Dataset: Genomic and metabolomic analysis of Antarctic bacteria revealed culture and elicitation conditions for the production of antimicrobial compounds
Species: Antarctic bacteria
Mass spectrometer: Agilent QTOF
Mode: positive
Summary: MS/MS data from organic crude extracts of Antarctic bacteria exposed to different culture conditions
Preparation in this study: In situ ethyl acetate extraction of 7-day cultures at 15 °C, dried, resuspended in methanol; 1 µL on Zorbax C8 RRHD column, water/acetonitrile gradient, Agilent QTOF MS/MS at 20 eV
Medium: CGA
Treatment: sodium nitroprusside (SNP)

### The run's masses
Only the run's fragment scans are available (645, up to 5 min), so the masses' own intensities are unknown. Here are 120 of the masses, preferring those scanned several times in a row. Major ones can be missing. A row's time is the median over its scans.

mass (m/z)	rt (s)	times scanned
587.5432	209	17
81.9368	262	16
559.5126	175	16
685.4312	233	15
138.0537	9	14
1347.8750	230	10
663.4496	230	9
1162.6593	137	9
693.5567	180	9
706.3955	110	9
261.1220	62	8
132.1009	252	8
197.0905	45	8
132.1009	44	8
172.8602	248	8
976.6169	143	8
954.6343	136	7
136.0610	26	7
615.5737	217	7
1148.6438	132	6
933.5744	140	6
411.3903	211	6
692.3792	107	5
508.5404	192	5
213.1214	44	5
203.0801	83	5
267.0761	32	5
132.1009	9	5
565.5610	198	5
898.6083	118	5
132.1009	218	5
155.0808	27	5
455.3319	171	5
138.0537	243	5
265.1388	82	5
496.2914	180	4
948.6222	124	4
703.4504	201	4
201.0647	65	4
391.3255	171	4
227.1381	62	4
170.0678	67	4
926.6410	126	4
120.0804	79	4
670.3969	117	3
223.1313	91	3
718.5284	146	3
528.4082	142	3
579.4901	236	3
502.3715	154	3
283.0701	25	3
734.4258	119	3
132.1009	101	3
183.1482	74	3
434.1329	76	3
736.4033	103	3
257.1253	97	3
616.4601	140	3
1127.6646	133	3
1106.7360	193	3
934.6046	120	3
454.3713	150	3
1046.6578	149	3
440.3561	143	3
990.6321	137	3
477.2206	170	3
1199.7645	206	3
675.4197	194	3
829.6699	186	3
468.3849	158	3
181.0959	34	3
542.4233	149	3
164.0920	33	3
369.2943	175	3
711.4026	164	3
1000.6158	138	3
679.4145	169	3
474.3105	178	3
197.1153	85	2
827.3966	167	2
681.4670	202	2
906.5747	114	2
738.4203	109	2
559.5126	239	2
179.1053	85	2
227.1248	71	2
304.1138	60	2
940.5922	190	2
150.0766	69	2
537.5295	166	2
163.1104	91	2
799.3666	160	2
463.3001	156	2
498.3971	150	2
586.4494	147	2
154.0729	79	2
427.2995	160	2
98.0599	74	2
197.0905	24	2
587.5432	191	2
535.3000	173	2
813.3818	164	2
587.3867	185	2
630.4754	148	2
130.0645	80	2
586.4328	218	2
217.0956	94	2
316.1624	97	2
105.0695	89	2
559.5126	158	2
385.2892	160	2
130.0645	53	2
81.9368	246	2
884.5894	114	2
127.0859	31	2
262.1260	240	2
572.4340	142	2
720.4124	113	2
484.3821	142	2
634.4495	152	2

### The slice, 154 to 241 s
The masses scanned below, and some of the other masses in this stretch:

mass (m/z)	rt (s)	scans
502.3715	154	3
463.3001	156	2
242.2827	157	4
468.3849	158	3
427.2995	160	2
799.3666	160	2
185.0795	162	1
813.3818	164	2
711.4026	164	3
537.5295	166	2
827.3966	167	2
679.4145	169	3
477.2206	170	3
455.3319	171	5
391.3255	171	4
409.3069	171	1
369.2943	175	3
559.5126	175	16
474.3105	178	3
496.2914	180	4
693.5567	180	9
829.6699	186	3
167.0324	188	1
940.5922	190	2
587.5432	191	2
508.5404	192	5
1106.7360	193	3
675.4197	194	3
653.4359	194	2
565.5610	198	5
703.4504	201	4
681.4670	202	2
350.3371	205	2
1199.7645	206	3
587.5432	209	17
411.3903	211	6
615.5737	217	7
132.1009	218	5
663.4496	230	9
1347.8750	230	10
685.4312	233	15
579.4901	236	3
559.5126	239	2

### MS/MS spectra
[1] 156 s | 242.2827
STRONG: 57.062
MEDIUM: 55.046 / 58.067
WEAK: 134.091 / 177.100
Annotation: The ion is C16H36N+. Much of the strong signal is not assigned to this ion.

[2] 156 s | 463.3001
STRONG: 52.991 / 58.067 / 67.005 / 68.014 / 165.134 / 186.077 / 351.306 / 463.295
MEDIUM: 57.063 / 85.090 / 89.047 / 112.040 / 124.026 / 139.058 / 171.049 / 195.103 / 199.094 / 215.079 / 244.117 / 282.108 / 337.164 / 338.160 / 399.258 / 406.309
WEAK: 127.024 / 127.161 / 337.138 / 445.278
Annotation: Low-mass fragments fit 112.040 C5H6NO2+, 68.014 C3H2NO+.

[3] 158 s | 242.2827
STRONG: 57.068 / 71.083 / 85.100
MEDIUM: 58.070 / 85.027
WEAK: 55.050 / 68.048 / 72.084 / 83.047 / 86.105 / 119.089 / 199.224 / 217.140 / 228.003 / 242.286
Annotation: The ion is C16H36N+. This scan alone may not settle the call. Much of the strong signal is not assigned to this ion.

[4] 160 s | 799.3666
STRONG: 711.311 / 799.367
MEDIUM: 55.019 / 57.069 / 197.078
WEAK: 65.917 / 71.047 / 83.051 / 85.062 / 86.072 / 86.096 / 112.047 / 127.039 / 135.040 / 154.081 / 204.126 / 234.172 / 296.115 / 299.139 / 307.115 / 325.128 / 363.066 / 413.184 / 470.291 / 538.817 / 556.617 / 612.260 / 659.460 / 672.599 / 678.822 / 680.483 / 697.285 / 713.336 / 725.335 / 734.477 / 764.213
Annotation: Low-mass fragments fit 86.096 C5H12N+, 57.069 C4H9+. Possible markers: 86.096 (leucine or isoleucine immonium).

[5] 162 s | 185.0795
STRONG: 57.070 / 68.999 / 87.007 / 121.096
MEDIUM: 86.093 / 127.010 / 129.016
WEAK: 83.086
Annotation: The ion is C9H13O4+. This scan alone may not settle the call.
Fragment ions:
- 129.016 C5H5O4+ loss of C4H8
- 87.007 C3H3O3+ loss of C6H10O
- 57.070 C4H9+ loss of C5H4O4

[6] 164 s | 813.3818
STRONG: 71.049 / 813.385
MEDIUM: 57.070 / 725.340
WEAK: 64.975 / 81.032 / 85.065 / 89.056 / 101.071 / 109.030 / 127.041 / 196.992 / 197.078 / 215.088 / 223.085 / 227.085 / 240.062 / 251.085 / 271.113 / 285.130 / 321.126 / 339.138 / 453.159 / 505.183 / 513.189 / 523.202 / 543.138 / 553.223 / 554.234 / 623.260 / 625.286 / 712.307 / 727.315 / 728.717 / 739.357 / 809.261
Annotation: Low-mass fragments fit 101.071 C4H9N2O+, 57.070 C4H9+.

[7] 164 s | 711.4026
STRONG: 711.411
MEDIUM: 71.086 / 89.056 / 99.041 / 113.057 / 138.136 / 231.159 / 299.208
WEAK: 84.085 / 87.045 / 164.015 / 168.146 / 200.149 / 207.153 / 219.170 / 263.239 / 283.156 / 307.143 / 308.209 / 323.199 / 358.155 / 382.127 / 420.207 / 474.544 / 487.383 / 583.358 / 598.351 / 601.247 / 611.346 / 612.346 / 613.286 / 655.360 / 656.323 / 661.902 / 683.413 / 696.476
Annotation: Mass differences fit CO to 683.413. Low-mass fragments fit 87.045 C4H7O2+, 71.086 C5H11+.

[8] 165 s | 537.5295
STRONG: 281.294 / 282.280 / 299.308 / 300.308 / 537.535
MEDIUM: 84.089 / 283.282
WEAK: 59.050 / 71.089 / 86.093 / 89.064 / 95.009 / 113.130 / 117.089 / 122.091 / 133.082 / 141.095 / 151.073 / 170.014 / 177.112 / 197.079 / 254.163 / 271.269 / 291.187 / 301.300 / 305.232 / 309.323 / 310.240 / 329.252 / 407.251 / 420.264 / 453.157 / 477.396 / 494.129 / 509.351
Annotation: C34H69N2O2+; most likely C34H68N2O2 as [M+H]+. No structure assigned. This scan alone may not settle the call.
Fragment ions:
- 537.535 precursor
- 299.308 C18H39N2O+
- 282.280 C18H36NO+
- 281.294 C18H37N2+
- 151.073 C9H11O2+
- 59.050 C3H7O+
Ranked candidates for C34H68N2O2 [M+H]+:
- N-[2-(hexadecanoylamino)ethyl]hexadecanamide, CCCCCCCCCCCCCCCC(=O)NCCNC(=O)CCCCCCCCCCCCCCC, p=0.45
- other, p=0.55

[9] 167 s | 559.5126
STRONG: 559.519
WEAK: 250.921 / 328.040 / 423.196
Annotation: The ion is C34H68N2NaO2+. This ion alone may not settle the call.

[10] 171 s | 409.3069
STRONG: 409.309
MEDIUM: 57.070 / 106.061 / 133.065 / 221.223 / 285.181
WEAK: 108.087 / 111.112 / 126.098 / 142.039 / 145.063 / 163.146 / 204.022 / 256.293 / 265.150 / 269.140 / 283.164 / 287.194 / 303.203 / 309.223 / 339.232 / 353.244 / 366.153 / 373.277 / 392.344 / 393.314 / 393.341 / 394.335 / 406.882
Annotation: Mass differences fit C4H8 to 353.244. Low-mass fragments fit 57.070 C4H9+.

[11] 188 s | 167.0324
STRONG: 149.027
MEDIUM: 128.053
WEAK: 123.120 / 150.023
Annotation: Tentative composition C8H7O4+. Much of the strong signal is not assigned to this ion.

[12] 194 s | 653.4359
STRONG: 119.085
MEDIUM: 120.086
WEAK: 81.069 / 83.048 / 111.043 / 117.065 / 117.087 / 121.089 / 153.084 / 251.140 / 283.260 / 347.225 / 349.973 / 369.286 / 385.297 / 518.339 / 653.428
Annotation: Tentative composition C40H61O7+. This ion alone may not settle the call.
Fragment ions:
- 283.260 C18H35O2+
- 119.085 C9H11+
- 111.043 C6H7O2+
- 83.048 C5H7O+
- 81.069 C6H9+

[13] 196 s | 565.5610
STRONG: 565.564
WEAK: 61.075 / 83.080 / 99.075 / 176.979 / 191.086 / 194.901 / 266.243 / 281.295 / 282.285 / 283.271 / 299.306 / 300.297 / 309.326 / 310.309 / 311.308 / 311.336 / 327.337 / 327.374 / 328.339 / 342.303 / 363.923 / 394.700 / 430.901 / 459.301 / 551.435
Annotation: Tentatively N-[2-(hexadecanoylamino)ethyl]octadecanamide, CCCCCCCCCCCCCCCCCC(=O)NCCNC(=O)CCCCCCCCCCCCCCC or a related isomer (C36H72N2O2, [M+H]+). This scan alone may not settle the call.
Fragment ions:
- 565.564 precursor
- 327.374 C21H47N2+
- 327.337 C20H43N2O+
- 310.309 C20H40NO+
- 309.326 C20H41N2+
- 299.306 C18H39N2O+
- 283.271 C17H35N2O+
- 281.295 C18H37N2+
- 61.075 C2H9N2+

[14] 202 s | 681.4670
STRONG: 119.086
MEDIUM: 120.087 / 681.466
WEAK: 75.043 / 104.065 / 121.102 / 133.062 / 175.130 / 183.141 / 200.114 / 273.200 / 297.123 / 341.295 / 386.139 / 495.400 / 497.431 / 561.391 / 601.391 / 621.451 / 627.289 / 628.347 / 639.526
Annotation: Tentative composition C35H70O10P+.
Fragment ions:
- 681.466 precursor
- 119.086 C9H11+

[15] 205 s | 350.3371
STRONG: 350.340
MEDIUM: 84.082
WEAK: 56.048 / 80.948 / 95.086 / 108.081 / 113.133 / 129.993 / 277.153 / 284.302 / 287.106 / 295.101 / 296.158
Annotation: Low-mass fragments fit 108.081 C7H10N+, 95.086 C7H11+, 84.082 C5H10N+, 56.048 C3H6N+. Possible markers: 84.082 (lysine or pipecolate immonium). Formula candidates: C23H44NO+ 0.44.

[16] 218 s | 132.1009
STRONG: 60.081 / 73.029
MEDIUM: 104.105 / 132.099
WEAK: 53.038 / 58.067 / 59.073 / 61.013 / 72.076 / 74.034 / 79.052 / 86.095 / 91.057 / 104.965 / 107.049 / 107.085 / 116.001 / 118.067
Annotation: The ion is C6H14NO2+. This scan alone may not settle the call.
Fragment ions:
- 86.095 C5H12N+ loss of CH2O2
- 73.029 C3H5O2+ loss of C3H9N
- 60.081 C3H10N+ loss of C3H4O2
Ranked candidates:
- 2-formyloxyethyl(trimethyl)azanium, C[N+](C)(C)CCOC=O as [M]+, p=0.17
- Beta-alanine betaine, C[N+](C)(C)CCC(=O)[O-] as [M+H]+, p=0.04
- other, p=0.79

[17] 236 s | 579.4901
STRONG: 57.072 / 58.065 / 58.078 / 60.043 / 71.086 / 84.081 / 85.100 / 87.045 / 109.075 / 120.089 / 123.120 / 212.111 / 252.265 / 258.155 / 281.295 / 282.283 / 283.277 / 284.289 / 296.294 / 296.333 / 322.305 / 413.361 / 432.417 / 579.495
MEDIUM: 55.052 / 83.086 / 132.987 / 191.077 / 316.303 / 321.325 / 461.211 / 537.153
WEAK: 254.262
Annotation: Low-mass fragments fit 87.045 C4H7O2+, 85.100 C6H13+, 84.081 C5H10N+, 83.086 C6H11+, 71.086 C5H11+, 60.043 C2H6NO+, 58.065 C3H8N+. Possible markers: 84.081 (lysine or pipecolate immonium).

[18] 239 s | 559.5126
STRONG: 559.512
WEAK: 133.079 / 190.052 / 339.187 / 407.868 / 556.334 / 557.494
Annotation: The ion is C34H68N2NaO2+. This ion alone may not settle the call.

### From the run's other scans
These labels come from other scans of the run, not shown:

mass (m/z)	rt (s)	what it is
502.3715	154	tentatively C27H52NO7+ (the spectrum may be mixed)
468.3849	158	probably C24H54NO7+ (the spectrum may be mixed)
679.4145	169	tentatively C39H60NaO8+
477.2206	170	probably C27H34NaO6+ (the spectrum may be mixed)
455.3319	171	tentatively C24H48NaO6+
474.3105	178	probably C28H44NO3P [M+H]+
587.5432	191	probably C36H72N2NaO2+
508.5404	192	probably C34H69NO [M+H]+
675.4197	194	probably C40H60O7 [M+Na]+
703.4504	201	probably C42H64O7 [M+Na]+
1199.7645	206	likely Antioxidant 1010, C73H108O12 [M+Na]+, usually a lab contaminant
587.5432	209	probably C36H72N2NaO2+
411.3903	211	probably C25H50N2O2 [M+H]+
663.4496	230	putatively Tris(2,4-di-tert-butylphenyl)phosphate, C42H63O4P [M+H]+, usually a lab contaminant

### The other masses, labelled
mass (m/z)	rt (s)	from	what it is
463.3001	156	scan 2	unlabelled
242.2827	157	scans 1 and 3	probably C16H36N+ (the spectrum may be mixed)
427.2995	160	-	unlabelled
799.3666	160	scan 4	unlabelled
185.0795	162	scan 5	probably C9H13O4+
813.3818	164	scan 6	unlabelled
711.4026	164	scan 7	unlabelled
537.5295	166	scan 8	probably C34H68N2O2 [M+H]+
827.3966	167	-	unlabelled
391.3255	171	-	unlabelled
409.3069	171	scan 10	unlabelled
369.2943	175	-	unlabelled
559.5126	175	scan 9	probably C34H68N2NaO2+
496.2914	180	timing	probably [M+Na]+ of the molecule that gives 474.3105 (C28H44NO3P)
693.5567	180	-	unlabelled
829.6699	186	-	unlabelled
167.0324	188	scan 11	tentatively C8H7O4+ (the spectrum may be mixed)
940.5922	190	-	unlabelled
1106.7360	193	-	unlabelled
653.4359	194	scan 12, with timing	probably [M+H]+ of the molecule that gives 675.4197 (C40H60O7)
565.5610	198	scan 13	tentatively N-[2-(hexadecanoylamino)ethyl]octadecanamide or an isomer, C36H72N2O2 [M+H]+, usually a lab contaminant
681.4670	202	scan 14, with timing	tentatively C35H70O10P+, though it may just be [M+H]+ of the molecule that gives 703.4504 (C42H64O7)
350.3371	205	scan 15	unlabelled
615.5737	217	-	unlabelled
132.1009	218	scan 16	probably C6H14NO2+
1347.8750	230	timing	probably [2M+Na]+ of the molecule that gives 663.4496 (putatively Tris(2,4-di-tert-butylphenyl)phosphate), usually a lab contaminant
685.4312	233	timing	probably [M+Na]+ of the molecule that gives 663.4496 (putatively Tris(2,4-di-tert-butylphenyl)phosphate), usually a lab contaminant
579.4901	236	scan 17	unlabelled
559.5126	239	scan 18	probably C34H68N2NaO2+

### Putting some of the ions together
- At 178 s, 2 masses probably come from one molecule, C28H44NO3P: 474.3105 [M+H]+ and 496.2914 [M+Na]+.
- At 194 s, 2 masses probably come from one molecule, C40H60O7: 675.4197 [M+Na]+ and 653.4359 [M+H]+.
- At 230 s, 3 masses probably come from one molecule, putatively Tris(2,4-di-tert-butylphenyl)phosphate (C42H63O4P), usually a lab contaminant: 663.4496 [M+H]+, 685.4312 [M+Na]+ and 1347.8750 [2M+Na]+.